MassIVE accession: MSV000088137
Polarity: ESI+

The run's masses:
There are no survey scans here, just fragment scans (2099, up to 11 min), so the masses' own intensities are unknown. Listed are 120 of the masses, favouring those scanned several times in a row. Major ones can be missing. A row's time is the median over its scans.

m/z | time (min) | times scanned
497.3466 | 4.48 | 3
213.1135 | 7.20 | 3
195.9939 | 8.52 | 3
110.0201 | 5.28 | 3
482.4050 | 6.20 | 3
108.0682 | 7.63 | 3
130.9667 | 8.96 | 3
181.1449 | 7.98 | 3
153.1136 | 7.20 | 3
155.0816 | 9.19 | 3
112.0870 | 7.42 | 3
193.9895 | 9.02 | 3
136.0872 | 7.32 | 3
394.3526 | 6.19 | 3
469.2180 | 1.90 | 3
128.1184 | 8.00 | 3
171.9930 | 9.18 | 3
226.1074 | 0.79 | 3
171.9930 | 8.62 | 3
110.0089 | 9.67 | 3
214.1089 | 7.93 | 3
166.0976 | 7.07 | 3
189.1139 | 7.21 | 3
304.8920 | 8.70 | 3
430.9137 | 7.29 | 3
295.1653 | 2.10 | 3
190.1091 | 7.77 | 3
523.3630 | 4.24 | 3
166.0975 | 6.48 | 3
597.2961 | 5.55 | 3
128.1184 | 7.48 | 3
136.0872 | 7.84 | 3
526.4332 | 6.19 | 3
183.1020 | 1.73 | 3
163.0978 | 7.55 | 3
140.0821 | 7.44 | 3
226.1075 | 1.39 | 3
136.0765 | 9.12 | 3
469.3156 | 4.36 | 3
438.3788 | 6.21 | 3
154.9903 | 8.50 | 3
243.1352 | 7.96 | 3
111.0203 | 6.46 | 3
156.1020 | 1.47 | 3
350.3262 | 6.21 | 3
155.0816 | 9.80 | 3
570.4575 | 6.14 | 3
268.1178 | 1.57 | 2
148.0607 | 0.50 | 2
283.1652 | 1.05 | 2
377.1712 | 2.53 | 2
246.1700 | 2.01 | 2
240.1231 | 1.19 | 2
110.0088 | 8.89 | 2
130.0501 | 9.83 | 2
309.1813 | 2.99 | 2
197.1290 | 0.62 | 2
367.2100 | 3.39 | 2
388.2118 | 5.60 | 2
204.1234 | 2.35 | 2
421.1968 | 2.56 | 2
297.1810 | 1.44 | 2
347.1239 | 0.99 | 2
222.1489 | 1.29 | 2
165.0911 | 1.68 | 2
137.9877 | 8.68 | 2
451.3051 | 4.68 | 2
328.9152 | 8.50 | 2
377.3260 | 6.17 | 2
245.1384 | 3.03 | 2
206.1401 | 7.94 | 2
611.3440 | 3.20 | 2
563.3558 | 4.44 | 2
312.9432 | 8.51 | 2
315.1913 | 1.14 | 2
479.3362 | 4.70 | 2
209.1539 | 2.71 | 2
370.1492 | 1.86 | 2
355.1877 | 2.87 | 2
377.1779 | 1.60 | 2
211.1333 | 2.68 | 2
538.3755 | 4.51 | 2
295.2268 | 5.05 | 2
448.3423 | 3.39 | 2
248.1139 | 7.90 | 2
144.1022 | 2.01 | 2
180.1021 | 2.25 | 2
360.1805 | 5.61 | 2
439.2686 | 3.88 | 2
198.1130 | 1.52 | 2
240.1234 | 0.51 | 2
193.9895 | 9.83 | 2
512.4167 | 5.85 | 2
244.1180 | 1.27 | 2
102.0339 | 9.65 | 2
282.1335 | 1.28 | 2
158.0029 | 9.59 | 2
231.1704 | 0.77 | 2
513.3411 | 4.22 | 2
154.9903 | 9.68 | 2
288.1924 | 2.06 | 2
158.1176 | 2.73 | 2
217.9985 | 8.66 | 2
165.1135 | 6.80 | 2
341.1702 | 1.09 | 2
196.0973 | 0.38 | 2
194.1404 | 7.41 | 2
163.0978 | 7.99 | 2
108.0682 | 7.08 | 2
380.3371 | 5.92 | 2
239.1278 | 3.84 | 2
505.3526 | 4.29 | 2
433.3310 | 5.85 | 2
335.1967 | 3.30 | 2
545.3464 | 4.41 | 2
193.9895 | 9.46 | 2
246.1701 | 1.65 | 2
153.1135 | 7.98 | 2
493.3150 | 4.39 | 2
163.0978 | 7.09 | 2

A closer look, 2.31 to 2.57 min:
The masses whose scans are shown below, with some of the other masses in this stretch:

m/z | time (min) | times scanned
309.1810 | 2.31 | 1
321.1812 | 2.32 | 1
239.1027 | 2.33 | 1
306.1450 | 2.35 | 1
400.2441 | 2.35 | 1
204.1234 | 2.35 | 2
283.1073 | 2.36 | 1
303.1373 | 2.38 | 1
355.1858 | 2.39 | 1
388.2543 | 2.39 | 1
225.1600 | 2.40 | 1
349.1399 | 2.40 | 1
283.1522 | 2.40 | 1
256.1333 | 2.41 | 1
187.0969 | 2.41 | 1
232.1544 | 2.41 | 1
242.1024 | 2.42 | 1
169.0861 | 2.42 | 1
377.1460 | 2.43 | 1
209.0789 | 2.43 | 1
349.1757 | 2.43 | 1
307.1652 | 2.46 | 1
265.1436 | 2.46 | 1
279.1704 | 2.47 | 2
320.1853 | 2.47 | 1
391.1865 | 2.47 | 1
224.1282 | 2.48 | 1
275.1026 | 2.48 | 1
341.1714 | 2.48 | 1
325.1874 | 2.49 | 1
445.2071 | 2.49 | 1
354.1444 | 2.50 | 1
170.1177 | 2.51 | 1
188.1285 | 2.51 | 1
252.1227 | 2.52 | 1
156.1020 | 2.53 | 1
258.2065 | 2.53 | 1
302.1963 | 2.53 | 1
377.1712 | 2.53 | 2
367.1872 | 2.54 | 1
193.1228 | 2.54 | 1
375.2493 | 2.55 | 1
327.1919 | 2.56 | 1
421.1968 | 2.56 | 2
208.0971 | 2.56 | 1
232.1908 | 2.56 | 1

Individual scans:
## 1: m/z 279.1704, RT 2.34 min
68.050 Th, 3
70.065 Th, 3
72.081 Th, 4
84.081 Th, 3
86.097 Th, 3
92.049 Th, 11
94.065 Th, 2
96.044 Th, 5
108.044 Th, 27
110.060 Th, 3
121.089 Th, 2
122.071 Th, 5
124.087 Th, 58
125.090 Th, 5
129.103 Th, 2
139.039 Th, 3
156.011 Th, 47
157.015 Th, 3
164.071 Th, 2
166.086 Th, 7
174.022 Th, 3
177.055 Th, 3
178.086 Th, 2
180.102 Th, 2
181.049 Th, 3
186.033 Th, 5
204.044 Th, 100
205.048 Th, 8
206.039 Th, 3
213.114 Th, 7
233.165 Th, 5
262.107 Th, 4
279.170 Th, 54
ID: Best ion formula, uncertain: C15H23N2O3+.

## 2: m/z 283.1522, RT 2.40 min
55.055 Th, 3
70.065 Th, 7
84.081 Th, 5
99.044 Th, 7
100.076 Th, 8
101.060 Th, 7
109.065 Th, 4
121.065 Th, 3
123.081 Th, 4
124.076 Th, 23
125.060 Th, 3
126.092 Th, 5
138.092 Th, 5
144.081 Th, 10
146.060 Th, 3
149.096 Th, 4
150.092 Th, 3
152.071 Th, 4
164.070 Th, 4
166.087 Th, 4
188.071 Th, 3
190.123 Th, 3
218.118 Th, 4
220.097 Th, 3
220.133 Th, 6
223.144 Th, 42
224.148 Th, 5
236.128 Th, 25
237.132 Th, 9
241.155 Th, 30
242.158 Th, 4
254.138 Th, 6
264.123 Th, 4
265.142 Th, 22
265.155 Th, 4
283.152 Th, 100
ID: Mass differences fit H2O to 265.142. Small ions: 150.092 C9H12NO+, 144.081 C10H10N+, 138.092 C8H12NO+, 126.092 C7H12NO+, 124.076 C7H10NO+, 123.081 C8H11O+, 109.065 C7H9O+, 101.060 C5H9O2+, 100.076 C5H10NO+, 99.044 C5H7O2+, 84.081 C5H10N+, 70.065 C4H8N+, 55.055 C4H7+. Possible markers: 70.065 (proline immonium). No confident formula. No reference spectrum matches.

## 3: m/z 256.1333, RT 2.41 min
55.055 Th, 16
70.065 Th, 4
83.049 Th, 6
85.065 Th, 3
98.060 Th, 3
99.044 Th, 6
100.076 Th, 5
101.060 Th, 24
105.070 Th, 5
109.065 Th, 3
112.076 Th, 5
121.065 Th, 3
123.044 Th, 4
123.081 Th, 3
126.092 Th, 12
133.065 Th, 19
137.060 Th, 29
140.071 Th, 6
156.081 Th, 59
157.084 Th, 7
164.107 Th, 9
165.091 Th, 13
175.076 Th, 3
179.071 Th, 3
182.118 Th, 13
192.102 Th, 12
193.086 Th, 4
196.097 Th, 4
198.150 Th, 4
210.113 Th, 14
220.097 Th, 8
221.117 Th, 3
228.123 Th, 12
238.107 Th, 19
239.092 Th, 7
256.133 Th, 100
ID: Likely formula C16H18NO2 ([M]+, ion C16H18NO2+).
Assigned peaks: 256.133 = C16H18NO2+ (precursor) | 192.102 = C11H14NO2+ (C5H4 lost) | 175.076 = C11H11O2+ (C5H7N lost) | 165.091 = C10H13O2+ (C6H5N lost) | 164.107 = C10H14NO+ (C6H4O lost) | 156.081 = C11H10N+ (C5H8O2 lost) | 140.071 = C7H10NO2+ (C9H8 lost) | 137.060 = C8H9O2+ (C8H9N lost) | 133.065 = C9H9O+ (C7H9NO lost) | 126.092 = C7H12NO+ (C9H6O lost) | 123.081 = C8H11O+ (C8H7NO lost) | 123.044 = C7H7O2+ (C9H11N lost) | 121.065 = C8H9O+ (C8H9NO lost) | 112.076 = C6H10NO+ (C10H8O lost) | 109.065 = C7H9O+ (C9H9NO lost) | 105.070 = C8H9+ (C8H9NO2 lost) | 101.060 = C5H9O2+ (C11H9N lost) | 100.076 = C5H10NO+ (C11H8O lost) | 99.044 = C5H7O2+ (C11H11N lost) | 98.060 = C5H8NO+ (C11H10O lost) | 85.065 = C5H9O+ (C11H9NO lost) | 83.049 = C5H7O+ (C11H11NO lost) | 70.065 = C4H8N+ (C12H10O2 lost) | 55.055 = C4H7+
Possible structures for C16H18NO2 [M]+ (probability): O=C(O)CCCC[n+]1ccc(-c2ccccc2)cc1 (in silico): 13% | none of these: 87%

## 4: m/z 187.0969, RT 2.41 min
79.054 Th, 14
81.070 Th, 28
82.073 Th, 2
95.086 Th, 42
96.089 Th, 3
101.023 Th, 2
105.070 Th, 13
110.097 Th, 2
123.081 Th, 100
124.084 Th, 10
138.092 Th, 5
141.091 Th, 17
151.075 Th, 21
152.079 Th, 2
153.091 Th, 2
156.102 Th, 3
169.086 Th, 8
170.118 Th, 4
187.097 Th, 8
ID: Ion formula C9H15O4+; adduct and structure open.
Assigned peaks: 187.097 = C9H15O4+ (precursor) | 169.086 = C9H13O3+ (H2O lost) | 151.075 = C9H11O2+ (2 H2O lost) | 141.091 = C8H13O2+ (CH2O2 lost) | 123.081 = C8H11O+ (CH2O2 + H2O lost) | 105.070 = C8H9+ | 95.086 = C7H11+ (C2H4O4 lost) | 81.070 = C6H9+ (C3H6O4 lost) | 79.054 = C6H7+ (C3H8O4 lost)

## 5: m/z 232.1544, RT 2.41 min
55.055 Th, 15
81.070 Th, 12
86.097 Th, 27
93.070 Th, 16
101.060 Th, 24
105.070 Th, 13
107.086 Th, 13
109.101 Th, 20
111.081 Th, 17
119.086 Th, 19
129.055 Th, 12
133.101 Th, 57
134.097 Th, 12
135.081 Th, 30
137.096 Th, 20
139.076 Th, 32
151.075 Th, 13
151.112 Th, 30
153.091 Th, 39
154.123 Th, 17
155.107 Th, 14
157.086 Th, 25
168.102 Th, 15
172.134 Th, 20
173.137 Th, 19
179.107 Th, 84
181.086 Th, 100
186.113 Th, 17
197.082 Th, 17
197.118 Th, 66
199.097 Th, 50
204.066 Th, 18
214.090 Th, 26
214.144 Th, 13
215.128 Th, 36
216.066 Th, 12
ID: Ion formula C11H22NO4+; adduct and structure open.
Assigned peaks: 215.128 = C11H19O4+ (NH3 lost) | 214.144 = C11H20NO3+ (H2O lost) | 197.118 = C11H17O3+ (H2O + NH3 lost) | 186.113 = C9H16NO3+ (C2H6O lost) | 179.107 = C11H15O2+ (2 H2O + NH3 lost) | 172.134 = C9H18NO2+ (C2H4O2 lost) | 168.102 = C9H14NO2+ | 157.086 = C8H13O3+ (C3H9NO lost) | 155.107 = C9H15O2+ (C2H7NO2 lost) | 154.123 = C9H16NO+ (C2H6O3 lost) | 153.091 = C9H13O2+ | 151.112 = C10H15O+ | 151.075 = C9H11O2+ | 139.076 = C8H11O2+ | 137.096 = C9H13O+ | 135.081 = C9H11O+ | 133.101 = C10H13+ | 129.055 = C6H9O3+ (C5H13NO lost) | 119.086 = C9H11+ | 111.081 = C7H11O+ (C4H11NO3 lost) | 109.101 = C8H13+ (C3H9NO4 lost) | 107.086 = C8H11+ | 105.070 = C8H9+ | 101.060 = C5H9O2+ (C6H13NO2 lost) | 93.070 = C7H9+ | 81.070 = C6H9+ (C5H13NO4 lost) | 55.055 = C4H7+ (C7H15NO4 lost)

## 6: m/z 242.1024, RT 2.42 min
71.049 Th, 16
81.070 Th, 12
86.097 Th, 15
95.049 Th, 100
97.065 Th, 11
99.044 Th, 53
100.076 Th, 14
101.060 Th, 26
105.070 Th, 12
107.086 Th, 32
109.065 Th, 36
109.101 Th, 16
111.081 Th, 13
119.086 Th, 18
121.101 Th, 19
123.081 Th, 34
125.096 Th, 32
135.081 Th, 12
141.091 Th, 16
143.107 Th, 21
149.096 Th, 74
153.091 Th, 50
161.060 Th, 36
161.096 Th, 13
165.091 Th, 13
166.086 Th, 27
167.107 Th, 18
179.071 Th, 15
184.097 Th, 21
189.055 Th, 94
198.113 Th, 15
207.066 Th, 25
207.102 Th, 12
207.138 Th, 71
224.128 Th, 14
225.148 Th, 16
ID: Best ion formula, uncertain: C11H16NO5+.
Assigned peaks: 207.066 = C11H11O4+ (H2O + NH3 lost) | 198.113 = C10H16NO3+ (CO2 lost) | 189.055 = C11H9O3+ (2 H2O + NH3 lost) | 184.097 = C9H14NO3+ (C2H2O2 lost) | 179.071 = C10H11O3+ (CH5NO2 lost) | 167.107 = C10H15O2+ (CHNO3 lost) | 166.086 = C9H12NO2+ (C2H4O3 lost) | 165.091 = C10H13O2+ (CH3NO3 lost) | 161.060 = C10H9O2+ | 153.091 = C9H13O2+ (C2H3NO3 lost) | 149.096 = C10H13O+ (CH3NO4 lost) | 143.107 = C8H15O2+ (C3HNO3 lost) | 141.091 = C8H13O2+ (C3H3NO3 lost) | 135.081 = C9H11O+ (C2H5NO4 lost) | 125.096 = C8H13O+ (C3H3NO4 lost) | 123.081 = C8H11O+ (C3H5NO4 lost) | 121.101 = C9H13+ (C2H3NO5 lost) | 119.086 = C9H11+ (C2H5NO5 lost) | 111.081 = C7H11O+ (C4H5NO4 lost) | 109.101 = C8H13+ (C3H3NO5 lost) | 109.065 = C7H9O+ (C4H7NO4 lost) | 107.086 = C8H11+ (C3H5NO5 lost) | 105.070 = C8H9+ (C3H7NO5 lost) | 101.060 = C5H9O2+ (C6H7NO3 lost) | 99.044 = C5H7O2+ (C6H9NO3 lost) | 97.065 = C6H9O+ (C5H7NO4 lost) | 95.049 = C6H7O+ (C5H9NO4 lost) | 81.070 = C6H9+ (C5H7NO5 lost) | 71.049 = C4H7O+ (C7H9NO4 lost)

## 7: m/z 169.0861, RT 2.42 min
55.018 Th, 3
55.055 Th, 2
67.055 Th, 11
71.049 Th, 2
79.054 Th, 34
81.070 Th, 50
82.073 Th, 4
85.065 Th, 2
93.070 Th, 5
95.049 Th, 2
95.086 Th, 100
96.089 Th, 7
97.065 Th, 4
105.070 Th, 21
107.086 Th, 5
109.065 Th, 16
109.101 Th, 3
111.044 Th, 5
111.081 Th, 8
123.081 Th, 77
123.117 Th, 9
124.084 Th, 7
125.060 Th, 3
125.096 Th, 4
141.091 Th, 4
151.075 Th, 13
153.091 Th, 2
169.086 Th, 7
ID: Ion formula C9H13O3+; adduct and structure open.
Assigned peaks: 169.086 = C9H13O3+ (precursor) | 151.075 = C9H11O2+ (H2O lost) | 141.091 = C8H13O2+ (CO lost) | 125.096 = C8H13O+ (CO2 lost) | 123.081 = C8H11O+ (CH2O2 lost) | 111.081 = C7H11O+ (C2H2O2 lost) | 111.044 = C6H7O2+ (C3H6O lost) | 109.065 = C7H9O+ (C2H4O2 lost) | 107.086 = C8H11+ (CH2O3 lost) | 105.070 = C8H9+ (CH2O2 + H2O lost) | 95.086 = C7H11+ (C2H2O3 lost) | 93.070 = C7H9+ (C2H4O3 lost) | 81.070 = C6H9+ (C3H4O3 lost) | 79.054 = C6H7+ (C3H6O3 lost) | 67.055 = C5H7+ (C4H6O3 lost)

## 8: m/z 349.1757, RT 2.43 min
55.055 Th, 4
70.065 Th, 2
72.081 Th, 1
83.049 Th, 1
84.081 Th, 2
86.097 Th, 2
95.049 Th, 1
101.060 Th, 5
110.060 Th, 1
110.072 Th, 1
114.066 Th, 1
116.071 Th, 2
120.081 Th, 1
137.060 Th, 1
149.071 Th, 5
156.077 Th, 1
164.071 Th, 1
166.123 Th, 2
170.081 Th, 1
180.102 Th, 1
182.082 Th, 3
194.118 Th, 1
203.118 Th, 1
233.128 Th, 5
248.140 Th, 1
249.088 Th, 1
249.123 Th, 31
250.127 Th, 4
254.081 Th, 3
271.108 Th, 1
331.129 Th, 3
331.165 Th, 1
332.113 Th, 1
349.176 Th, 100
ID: Best ion formula, uncertain: C18H25N2O5+. A better scan would help confirm this.
Assigned peaks: 349.176 = C18H25N2O5+ (precursor) | 254.081 = C15H12NO3+ | 249.123 = C13H17N2O3+ (C5H8O2 lost) | 233.128 = C13H17N2O2+ (C5H8O3 lost) | 182.082 = C9H12NO3+ (C9H13NO2 lost) | 166.123 = C10H16NO+ (C8H9NO4 lost) | 149.071 = C8H9N2O+ | 116.071 = C5H10NO2+ | 101.060 = C5H9O2+ | 86.097 = C5H12N+ | 84.081 = C5H10N+ | 70.065 = C4H8N+ | 55.055 = C4H7+

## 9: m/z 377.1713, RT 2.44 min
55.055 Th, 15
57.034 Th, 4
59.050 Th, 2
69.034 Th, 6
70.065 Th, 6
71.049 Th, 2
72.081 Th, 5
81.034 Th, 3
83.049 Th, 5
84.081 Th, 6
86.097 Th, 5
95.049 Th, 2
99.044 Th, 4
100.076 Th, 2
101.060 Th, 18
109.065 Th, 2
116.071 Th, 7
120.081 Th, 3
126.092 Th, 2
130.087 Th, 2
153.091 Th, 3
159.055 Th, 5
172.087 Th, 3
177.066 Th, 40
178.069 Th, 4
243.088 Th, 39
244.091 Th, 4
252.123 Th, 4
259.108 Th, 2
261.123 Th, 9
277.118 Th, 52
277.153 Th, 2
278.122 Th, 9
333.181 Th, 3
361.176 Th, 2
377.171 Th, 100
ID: Best ion formula, uncertain: C19H25N2O6+. This ion alone may not settle the call.
Assigned peaks: 377.171 = C19H25N2O6+ (precursor) | 333.181 = C18H25N2O4+ (CO2 lost) | 277.118 = C14H17N2O4+ (C5H8O2 lost) | 261.123 = C14H17N2O3+ (C5H8O3 lost) | 252.123 = C13H18NO4+ (C6H7NO2 lost) | 243.088 = C11H15O6+ (C8H10N2 lost) | 177.066 = C9H9N2O2+ | 159.055 = C9H7N2O+ | 153.091 = C9H13O2+ | 120.081 = C8H10N+ | 116.071 = C5H10NO2+ | 101.060 = C5H9O2+ | 99.044 = C5H7O2+ | 86.097 = C5H12N+ | 84.081 = C5H10N+ | 83.049 = C5H7O+ | 81.034 = C5H5O+ | 72.081 = C4H10N+ | 70.065 = C4H8N+ | 69.034 = C4H5O+ | 59.050 = C3H7O+ | 57.034 = C3H5O+ | 55.055 = C4H7+

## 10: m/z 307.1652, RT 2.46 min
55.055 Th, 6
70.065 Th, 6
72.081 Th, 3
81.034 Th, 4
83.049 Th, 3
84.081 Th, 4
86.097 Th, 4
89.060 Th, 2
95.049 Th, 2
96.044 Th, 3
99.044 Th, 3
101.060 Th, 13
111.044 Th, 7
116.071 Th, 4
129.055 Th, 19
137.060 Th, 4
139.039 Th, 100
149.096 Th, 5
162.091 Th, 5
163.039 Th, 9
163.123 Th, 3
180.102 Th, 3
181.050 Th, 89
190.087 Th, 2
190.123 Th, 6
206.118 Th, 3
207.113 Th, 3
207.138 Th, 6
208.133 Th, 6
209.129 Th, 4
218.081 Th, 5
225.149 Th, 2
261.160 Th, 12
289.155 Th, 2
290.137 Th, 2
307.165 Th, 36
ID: Ion formula C16H23N2O4+; adduct and structure open.
Assigned peaks: 307.165 = C16H23N2O4+ (precursor) | 261.160 = C15H21N2O2+ (CH2O2 lost) | 218.081 = C12H12NO3+ (C4H11NO lost) | 209.129 = C11H17N2O2+ (C5H6O2 lost) | 208.133 = C12H18NO2+ (C4H5NO2 lost) | 207.138 = C13H19O2+ (C3H4N2O2 lost) | 190.123 = C12H16NO+ (C4H7NO3 lost) | 181.050 = C9H9O4+ (C7H14N2 lost) | 163.039 = C9H7O3+ (C7H16N2O lost) | 162.091 = C10H12NO+ (C6H11NO3 lost) | 149.096 = C10H13O+ (C6H10N2O3 lost) | 139.039 = C7H7O3+ (C9H16N2O lost) | 129.055 = C6H9O3+ (C10H14N2O lost) | 116.071 = C5H10NO2+ (C11H13NO2 lost) | 111.044 = C6H7O2+ (C10H16N2O2 lost) | 101.060 = C5H9O2+ | 86.097 = C5H12N+ | 81.034 = C5H5O+ | 70.065 = C4H8N+ | 55.055 = C4H7+

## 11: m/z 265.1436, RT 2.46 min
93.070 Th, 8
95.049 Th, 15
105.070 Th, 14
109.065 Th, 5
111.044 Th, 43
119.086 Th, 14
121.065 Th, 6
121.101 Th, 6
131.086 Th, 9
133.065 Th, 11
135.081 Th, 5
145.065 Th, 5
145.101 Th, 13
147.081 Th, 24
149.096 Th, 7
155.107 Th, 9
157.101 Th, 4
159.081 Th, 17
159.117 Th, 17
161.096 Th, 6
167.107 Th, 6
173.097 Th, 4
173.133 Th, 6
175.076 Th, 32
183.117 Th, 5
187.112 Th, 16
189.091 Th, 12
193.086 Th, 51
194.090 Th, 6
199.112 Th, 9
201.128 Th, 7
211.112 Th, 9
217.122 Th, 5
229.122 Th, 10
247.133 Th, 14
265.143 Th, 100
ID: Ion formula C15H21O4+; adduct and structure open.
Assigned peaks: 265.143 = C15H21O4+ (precursor) | 247.133 = C15H19O3+ (H2O lost) | 229.122 = C15H17O2+ (2 H2O lost) | 217.122 = C14H17O2+ (CH4O2 lost) | 211.112 = C15H15O+ (3 H2O lost) | 201.128 = C14H17O+ (CH2O2 + H2O lost) | 199.112 = C14H15O+ | 193.086 = C11H13O3+ (C4H8O lost) | 189.091 = C12H13O2+ (C3H8O2 lost) | 187.112 = C13H15O+ (C2H6O3 lost) | 183.117 = C14H15+ | 175.076 = C11H11O2+ (C4H10O2 lost) | 173.133 = C13H17+ (C2H4O4 lost) | 173.097 = C12H13O+ (C3H8O3 lost) | 167.107 = C10H15O2+ (C5H6O2 lost) | 161.096 = C11H13O+ (C4H8O3 lost) | 159.117 = C12H15+ (C3H6O4 lost) | 159.081 = C11H11O+ (C4H10O3 lost) | 157.101 = C12H13+ (C3H8O4 lost) | 155.107 = C9H15O2+ (C6H6O2 lost) | 149.096 = C10H13O+ (C5H8O3 lost) | 147.081 = C10H11O+ (C5H10O3 lost) | 145.101 = C11H13+ (C4H8O4 lost) | 145.065 = C10H9O+ (C5H12O3 lost) | 135.081 = C9H11O+ (C6H10O3 lost) | 133.065 = C9H9O+ (C6H12O3 lost) | 131.086 = C10H11+ (C5H10O4 lost) | 121.101 = C9H13+ (C6H8O4 lost) | 121.065 = C8H9O+ (C7H12O3 lost) | 119.086 = C9H11+ (C6H10O4 lost) | 111.044 = C6H7O2+ (C9H14O2 lost) | 109.065 = C7H9O+ (C8H12O3 lost) | 105.070 = C8H9+ (C7H12O4 lost) | 95.049 = C6H7O+ (C9H14O3 lost) | 93.070 = C7H9+ (C8H12O4 lost)

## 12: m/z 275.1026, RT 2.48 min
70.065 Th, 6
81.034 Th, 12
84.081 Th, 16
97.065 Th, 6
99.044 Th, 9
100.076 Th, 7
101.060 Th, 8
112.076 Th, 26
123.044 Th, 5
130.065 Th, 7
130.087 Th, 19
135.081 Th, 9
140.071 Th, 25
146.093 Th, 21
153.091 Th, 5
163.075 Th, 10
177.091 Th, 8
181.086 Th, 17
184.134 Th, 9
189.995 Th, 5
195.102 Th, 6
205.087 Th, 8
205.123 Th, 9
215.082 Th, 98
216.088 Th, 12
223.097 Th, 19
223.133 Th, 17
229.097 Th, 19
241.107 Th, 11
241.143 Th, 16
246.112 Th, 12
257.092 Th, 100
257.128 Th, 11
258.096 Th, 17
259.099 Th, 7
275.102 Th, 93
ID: Likely formula C14H14N2O4 ([M+H]+, ion C14H15N2O4+).
Assigned peaks: 275.102 = C14H15N2O4+ (precursor) | 257.092 = C14H13N2O3+ (H2O lost) | 229.097 = C13H13N2O2+ (CH2O2 lost) | 215.082 = C12H11N2O2+ (C2H4O2 lost) | 205.087 = C12H13O3+ (C2H2N2O lost) | 181.086 = C10H13O3+ (C4H2N2O lost) | 177.091 = C11H13O2+ (C3H2N2O2 lost) | 163.075 = C10H11O2+ (C4H4N2O2 lost) | 140.071 = C7H10NO2+ (C7H5NO2 lost) | 135.081 = C9H11O+ (C5H4N2O3 lost) | 130.065 = C9H8N+ (C5H7NO4 lost) | 123.044 = C7H7O2+ (C7H8N2O2 lost) | 112.076 = C6H10NO+ (C8H5NO3 lost) | 101.060 = C5H9O2+ (C9H6N2O2 lost) | 100.076 = C5H10NO+ (C9H5NO3 lost) | 99.044 = C5H7O2+ (C9H8N2O2 lost) | 97.065 = C6H9O+ (C8H6N2O3 lost) | 84.081 = C5H10N+ (C9H5NO4 lost) | 81.034 = C5H5O+ (C9H10N2O3 lost) | 70.065 = C4H8N+

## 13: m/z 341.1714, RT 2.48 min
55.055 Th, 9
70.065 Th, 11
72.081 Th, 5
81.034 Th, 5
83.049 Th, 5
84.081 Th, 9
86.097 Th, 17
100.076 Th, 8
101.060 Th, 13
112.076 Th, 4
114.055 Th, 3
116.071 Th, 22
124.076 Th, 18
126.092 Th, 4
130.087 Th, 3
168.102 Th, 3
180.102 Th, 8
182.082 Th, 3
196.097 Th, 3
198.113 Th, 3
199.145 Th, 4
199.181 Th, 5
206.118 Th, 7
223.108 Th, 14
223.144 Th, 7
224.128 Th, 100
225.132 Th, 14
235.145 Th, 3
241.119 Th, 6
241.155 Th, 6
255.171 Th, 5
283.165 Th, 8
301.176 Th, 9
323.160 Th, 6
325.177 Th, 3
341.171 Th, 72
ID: Likely formula C16H24N2O6 ([M+H]+, ion C16H25N2O6+).
Assigned peaks: 341.171 = C16H25N2O6+ (precursor) | 323.160 = C16H23N2O5+ (H2O lost) | 283.165 = C14H23N2O4+ (C2H2O2 lost) | 255.171 = C13H23N2O3+ (C3H2O3 lost) | 241.155 = C12H21N2O3+ (C4H4O3 lost) | 241.119 = C11H17N2O4+ (C5H8O2 lost) | 224.128 = C12H18NO3+ (C4H7NO3 lost) | 223.144 = C12H19N2O2+ (C4H6O4 lost) | 223.108 = C11H15N2O3+ (C5H10O3 lost) | 206.118 = C12H16NO2+ (C4H9NO4 lost) | 180.102 = C10H14NO2+ (C6H11NO4 lost) | 124.076 = C7H10NO+ | 116.071 = C5H10NO2+ | 101.060 = C5H9O2+ | 100.076 = C5H10NO+ | 86.097 = C5H12N+ | 84.081 = C5H10N+ | 83.049 = C5H7O+ | 81.034 = C5H5O+ | 72.081 = C4H10N+ | 70.065 = C4H8N+ | 55.055 = C4H7+
Possible structures for C16H24N2O6 [M+H]+ (probability): Miridesap, O=C(O)C1CCCN1C(=O)CCCCC(=O)N1CCCC1C(=O)O: 25% | none of these: 75%

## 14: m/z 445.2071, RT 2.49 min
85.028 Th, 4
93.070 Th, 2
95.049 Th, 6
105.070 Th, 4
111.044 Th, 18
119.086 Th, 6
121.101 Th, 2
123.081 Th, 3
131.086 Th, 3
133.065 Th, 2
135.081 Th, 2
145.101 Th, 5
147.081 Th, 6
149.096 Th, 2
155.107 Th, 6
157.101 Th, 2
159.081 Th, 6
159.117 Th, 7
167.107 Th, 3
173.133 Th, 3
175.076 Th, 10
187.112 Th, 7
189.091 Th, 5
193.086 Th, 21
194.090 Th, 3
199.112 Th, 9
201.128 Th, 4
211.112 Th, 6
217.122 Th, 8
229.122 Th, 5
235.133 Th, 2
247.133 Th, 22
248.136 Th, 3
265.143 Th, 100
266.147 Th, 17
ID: [M+H]+ of C21H32O10; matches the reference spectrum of CC(C=CC1(O)C2(C)COC1(C)CC(OC1OC(CO)C(O)C(O)C1O)C2)=CC(=O)O. No standard was run, so an isomer is possible. Belongs to Lipids and lipid-like molecules / Prenol lipids.
Assigned peaks: 265.143 = C15H21O4+ (C6H12O6 lost) | 247.133 = C15H19O3+ (C6H14O7 lost) | 229.122 = C15H17O2+ | 217.122 = C14H17O2+ | 211.112 = C15H15O+ | 201.128 = C14H17O+ | 199.112 = C14H15O+ | 193.086 = C11H13O3+ | 189.091 = C12H13O2+ | 187.112 = C13H15O+ | 175.076 = C11H11O2+ | 173.133 = C13H17+ | 159.117 = C12H15+ | 159.081 = C11H11O+ | 157.101 = C12H13+ | 147.081 = C10H11O+ | 145.101 = C11H13+ | 135.081 = C9H11O+ | 133.065 = C9H9O+ | 131.086 = C10H11+ | 123.081 = C8H11O+ | 121.101 = C9H13+ | 119.086 = C9H11+ | 111.044 = C6H7O2+ | 105.070 = C8H9+ | 95.049 = C6H7O+ | 85.028 = C4H5O2+

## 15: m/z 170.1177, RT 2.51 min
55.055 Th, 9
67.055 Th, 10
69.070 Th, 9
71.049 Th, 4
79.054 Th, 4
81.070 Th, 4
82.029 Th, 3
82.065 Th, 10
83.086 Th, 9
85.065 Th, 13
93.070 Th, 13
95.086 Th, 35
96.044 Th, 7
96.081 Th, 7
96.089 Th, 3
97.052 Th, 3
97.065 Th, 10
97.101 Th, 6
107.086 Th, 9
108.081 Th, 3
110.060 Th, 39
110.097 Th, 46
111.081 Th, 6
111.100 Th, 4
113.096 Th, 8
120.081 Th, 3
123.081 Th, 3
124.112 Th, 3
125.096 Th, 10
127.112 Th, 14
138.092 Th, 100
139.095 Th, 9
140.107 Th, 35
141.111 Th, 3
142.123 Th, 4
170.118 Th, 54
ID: Ion formula C9H16NO2+; adduct and structure open.
Assigned peaks: 170.118 = C9H16NO2+ (precursor) | 140.107 = C8H14NO+ (CH2O lost) | 138.092 = C8H12NO+ (CH4O lost) | 127.112 = C8H15O+ (HNCO lost) | 125.096 = C8H13O+ (CH3NO lost) | 113.096 = C7H13O+ (C2H3NO lost) | 111.081 = C7H11O+ (C2H5NO lost) | 110.097 = C7H12N+ (C2H4O2 lost) | 110.060 = C6H8NO+ (C3H8O lost) | 107.086 = C8H11+ (CH5NO2 lost) | 97.101 = C7H13+ (C2H3NO2 lost) | 97.065 = C6H9O+ (C3H7NO lost) | 96.081 = C6H10N+ (C3H6O2 lost) | 96.044 = C5H6NO+ (C4H10O lost) | 95.086 = C7H11+ (C2H5NO2 lost) | 93.070 = C7H9+ (C2H7NO2 lost) | 85.065 = C5H9O+ (C4H7NO lost) | 83.086 = C6H11+ (C3H5NO2 lost) | 82.065 = C5H8N+ (C4H8O2 lost) | 79.054 = C6H7+ (C3H9NO2 lost) | 69.070 = C5H9+ (C4H7NO2 lost) | 67.055 = C5H7+ (C4H9NO2 lost) | 55.055 = C4H7+ (C5H9NO2 lost)

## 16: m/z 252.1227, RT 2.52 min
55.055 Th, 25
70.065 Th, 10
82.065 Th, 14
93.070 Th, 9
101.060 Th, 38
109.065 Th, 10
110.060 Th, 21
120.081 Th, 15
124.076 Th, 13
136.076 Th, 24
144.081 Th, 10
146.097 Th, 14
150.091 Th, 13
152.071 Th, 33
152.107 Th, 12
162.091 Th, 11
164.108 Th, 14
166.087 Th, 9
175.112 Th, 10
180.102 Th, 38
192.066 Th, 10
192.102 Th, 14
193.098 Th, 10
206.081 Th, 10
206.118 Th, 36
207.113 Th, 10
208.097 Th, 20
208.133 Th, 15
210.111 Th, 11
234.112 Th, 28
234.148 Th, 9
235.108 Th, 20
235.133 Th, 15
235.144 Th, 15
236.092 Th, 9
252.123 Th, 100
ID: Ion formula C13H18NO4+; adduct and structure open.
Assigned peaks: 252.123 = C13H18NO4+ (precursor) | 236.092 = C12H14NO4+ (CH4 lost) | 234.112 = C13H16NO3+ (H2O lost) | 208.133 = C12H18NO2+ (CO2 lost) | 208.097 = C11H14NO3+ (C2H4O lost) | 206.118 = C12H16NO2+ (CH2O2 lost) | 206.081 = C11H12NO3+ (C2H6O lost) | 192.102 = C11H14NO2+ (C2H4O2 lost) | 192.066 = C10H10NO3+ (C3H8O lost) | 180.102 = C10H14NO2+ (C3H4O2 lost) | 175.112 = C12H15O+ (CH3NO3 lost) | 166.087 = C9H12NO2+ (C4H6O2 lost) | 164.108 = C10H14NO+ (C3H4O3 lost) | 162.091 = C10H12NO+ (C3H6O3 lost) | 152.107 = C9H14NO+ (C4H4O3 lost) | 152.071 = C8H10NO2+ (C5H8O2 lost) | 150.091 = C9H12NO+ (C4H6O3 lost) | 146.097 = C10H12N+ (C3H6O4 lost) | 144.081 = C10H10N+ (C3H8O4 lost) | 136.076 = C8H10NO+ (C5H8O3 lost) | 124.076 = C7H10NO+ (C6H8O3 lost) | 120.081 = C8H10N+ (C5H8O4 lost) | 110.060 = C6H8NO+ (C7H10O3 lost) | 109.065 = C7H9O+ (C6H9NO3 lost) | 101.060 = C5H9O2+ (C8H9NO2 lost) | 93.070 = C7H9+ (C6H9NO4 lost) | 82.065 = C5H8N+ (C8H10O4 lost) | 70.065 = C4H8N+ (C9H10O4 lost) | 55.055 = C4H7+ (C9H11NO4 lost)

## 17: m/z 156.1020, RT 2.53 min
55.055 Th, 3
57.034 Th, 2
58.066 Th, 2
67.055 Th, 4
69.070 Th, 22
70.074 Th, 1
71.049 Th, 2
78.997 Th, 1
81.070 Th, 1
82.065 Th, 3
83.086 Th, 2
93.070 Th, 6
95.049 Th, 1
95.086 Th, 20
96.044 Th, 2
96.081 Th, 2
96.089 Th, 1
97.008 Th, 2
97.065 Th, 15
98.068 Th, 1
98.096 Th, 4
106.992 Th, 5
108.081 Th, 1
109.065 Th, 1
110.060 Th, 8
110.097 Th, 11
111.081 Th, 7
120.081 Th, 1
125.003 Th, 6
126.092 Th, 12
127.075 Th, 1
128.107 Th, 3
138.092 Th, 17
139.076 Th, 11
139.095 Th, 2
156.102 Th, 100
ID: Ion formula C8H14NO2+; adduct and structure open.
Assigned peaks: 156.102 = C8H14NO2+ (precursor) | 139.076 = C8H11O2+ (NH3 lost) | 138.092 = C8H12NO+ (H2O lost) | 128.107 = C7H14NO+ (CO lost) | 127.075 = C7H11O2+ (CH3N lost) | 126.092 = C7H12NO+ (CH2O lost) | 120.081 = C8H10N+ (2 H2O lost) | 111.081 = C7H11O+ (CH3NO lost) | 110.097 = C7H12N+ (CH2O2 lost) | 110.060 = C6H8NO+ (C2H6O lost) | 109.065 = C7H9O+ (CH5NO lost) | 108.081 = C7H10N+ (CH4O2 lost) | 98.096 = C6H12N+ (C2H2O2 lost) | 97.065 = C6H9O+ (C2H5NO lost) | 96.081 = C6H10N+ (C2H4O2 lost) | 96.044 = C5H6NO+ (C3H8O lost) | 95.086 = C7H11+ (CH3NO2 lost) | 95.049 = C6H7O+ (C2H7NO lost) | 93.070 = C7H9+ (CH5NO2 lost) | 83.086 = C6H11+ (C2H3NO2 lost) | 82.065 = C5H8N+ (C3H6O2 lost) | 81.070 = C6H9+ (C2H5NO2 lost) | 71.049 = C4H7O+ (C4H7NO lost) | 69.070 = C5H9+ (C3H5NO2 lost) | 67.055 = C5H7+ (C3H7NO2 lost) | 58.066 = C3H8N+ (C5H6O2 lost) | 57.034 = C3H5O+ (C5H9NO lost) | 55.055 = C4H7+ (C4H7NO2 lost)

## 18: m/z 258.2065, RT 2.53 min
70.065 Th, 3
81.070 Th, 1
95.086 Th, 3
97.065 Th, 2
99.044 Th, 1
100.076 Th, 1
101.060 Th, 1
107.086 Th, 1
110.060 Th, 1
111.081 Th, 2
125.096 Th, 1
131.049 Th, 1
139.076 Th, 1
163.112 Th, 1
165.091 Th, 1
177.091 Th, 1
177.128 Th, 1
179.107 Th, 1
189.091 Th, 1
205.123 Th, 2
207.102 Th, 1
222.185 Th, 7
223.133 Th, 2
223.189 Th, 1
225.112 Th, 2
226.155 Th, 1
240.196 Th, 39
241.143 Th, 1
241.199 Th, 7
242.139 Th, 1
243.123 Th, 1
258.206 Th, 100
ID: Ion formula C14H28NO3+; adduct and structure open.
Assigned peaks: 258.206 = C14H28NO3+ (precursor) | 240.196 = C14H26NO2+ (H2O lost) | 222.185 = C14H24NO+ (2 H2O lost) | 111.081 = C7H11O+ (C7H17NO2 lost) | 97.065 = C6H9O+ (C8H19NO2 lost) | 95.086 = C7H11+ (C7H17NO3 lost) | 70.065 = C4H8N+ (C10H20O3 lost)

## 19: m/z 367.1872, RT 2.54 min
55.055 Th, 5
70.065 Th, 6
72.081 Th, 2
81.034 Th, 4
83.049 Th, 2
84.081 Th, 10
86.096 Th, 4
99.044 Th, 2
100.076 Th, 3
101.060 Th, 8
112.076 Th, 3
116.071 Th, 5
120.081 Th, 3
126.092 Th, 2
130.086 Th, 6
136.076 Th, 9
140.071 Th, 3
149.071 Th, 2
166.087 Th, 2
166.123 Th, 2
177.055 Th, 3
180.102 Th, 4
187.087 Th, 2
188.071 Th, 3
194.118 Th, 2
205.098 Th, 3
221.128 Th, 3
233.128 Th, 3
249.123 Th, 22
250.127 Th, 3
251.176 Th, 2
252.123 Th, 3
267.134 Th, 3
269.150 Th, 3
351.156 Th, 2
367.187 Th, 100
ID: Best ion formula, uncertain: C18H27N2O6+. This ion alone may not settle the call.
Assigned peaks: 367.187 = C18H27N2O6+ (precursor) | 351.156 = C17H23N2O6+ (CH4 lost) | 269.150 = C13H21N2O4+ (C5H6O2 lost) | 267.134 = C13H19N2O4+ (C5H8O2 lost) | 252.123 = C13H18NO4+ (C5H9NO2 lost) | 251.176 = C14H23N2O2+ (C4H4O4 lost) | 249.123 = C13H17N2O3+ (C5H10O3 lost) | 233.128 = C13H17N2O2+ (C5H10O4 lost) | 221.128 = C12H17N2O2+ (C6H10O4 lost) | 205.098 = C11H13N2O2+ (C7H14O4 lost) | 194.118 = C11H16NO2+ (C7H11NO4 lost) | 188.071 = C11H10NO2+ (C7H17NO4 lost) | 187.087 = C11H11N2O+ (C7H16O5 lost) | 180.102 = C10H14NO2+ (C8H13NO4 lost) | 177.055 = C10H9O3+ (C8H18N2O3 lost) | 166.123 = C10H16NO+ | 166.087 = C9H12NO2+ | 149.071 = C8H9N2O+ | 140.071 = C7H10NO2+ | 136.076 = C8H10NO+ | 130.086 = C6H12NO2+ | 126.092 = C7H12NO+ | 120.081 = C8H10N+ | 116.071 = C5H10NO2+ | 112.076 = C6H10NO+ | 101.060 = C5H9O2+ | 100.076 = C5H10NO+ | 99.044 = C5H7O2+ | 86.096 = C5H12N+ | 84.081 = C5H10N+ | 83.049 = C5H7O+ | 81.034 = C5H5O+ | 72.081 = C4H10N+ | 70.065 = C4H8N+ | 55.055 = C4H7+

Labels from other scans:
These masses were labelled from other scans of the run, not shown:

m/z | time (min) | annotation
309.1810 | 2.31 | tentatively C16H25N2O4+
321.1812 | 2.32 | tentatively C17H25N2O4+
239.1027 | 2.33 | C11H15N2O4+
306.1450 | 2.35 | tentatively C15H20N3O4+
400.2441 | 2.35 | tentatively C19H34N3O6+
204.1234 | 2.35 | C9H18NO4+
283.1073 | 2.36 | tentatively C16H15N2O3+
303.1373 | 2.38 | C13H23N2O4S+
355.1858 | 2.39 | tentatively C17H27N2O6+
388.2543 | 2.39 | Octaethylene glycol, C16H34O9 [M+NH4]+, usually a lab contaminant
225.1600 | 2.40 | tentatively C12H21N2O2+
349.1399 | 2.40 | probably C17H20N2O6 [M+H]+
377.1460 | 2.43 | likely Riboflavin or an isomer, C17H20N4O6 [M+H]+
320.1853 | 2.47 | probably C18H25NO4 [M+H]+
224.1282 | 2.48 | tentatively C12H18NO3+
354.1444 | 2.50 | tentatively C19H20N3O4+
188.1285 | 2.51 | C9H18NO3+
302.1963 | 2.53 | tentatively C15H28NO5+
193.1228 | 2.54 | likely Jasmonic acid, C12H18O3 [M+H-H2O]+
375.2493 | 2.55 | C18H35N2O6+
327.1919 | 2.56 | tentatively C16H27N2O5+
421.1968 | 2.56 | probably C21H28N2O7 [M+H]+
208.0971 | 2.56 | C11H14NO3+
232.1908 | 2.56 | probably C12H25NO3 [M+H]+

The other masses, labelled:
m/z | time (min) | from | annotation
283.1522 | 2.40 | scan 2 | unassigned
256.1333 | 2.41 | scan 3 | probably C16H18NO2 [M]+
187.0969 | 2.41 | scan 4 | C9H15O4+
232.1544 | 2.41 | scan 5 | C11H22NO4+
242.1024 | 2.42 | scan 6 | tentatively C11H16NO5+
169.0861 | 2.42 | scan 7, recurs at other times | C9H13O3+ (perhaps background, or a peak's tail)
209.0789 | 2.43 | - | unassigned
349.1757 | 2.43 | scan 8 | tentatively C18H25N2O5+
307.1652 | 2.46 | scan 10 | C16H23N2O4+
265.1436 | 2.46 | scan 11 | C15H21O4+
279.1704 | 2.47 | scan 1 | tentatively C15H23N2O3+
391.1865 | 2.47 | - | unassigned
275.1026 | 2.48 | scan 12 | probably C14H14N2O4 [M+H]+
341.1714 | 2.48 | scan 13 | probably C16H24N2O6 [M+H]+
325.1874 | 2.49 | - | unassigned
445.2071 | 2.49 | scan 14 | putatively CC(C=CC1(O)C2(C)COC1(C)CC(OC1OC(CO)C(O)C(O)C1O)C2)=CC(=O)O or an isomer, C21H32O10 [M+H]+
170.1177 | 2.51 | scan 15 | C9H16NO2+
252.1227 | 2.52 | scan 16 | C13H18NO4+
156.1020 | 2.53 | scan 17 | C8H14NO2+
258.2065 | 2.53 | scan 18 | C14H28NO3+
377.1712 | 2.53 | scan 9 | tentatively C19H25N2O6+
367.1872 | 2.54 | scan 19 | tentatively C18H27N2O6+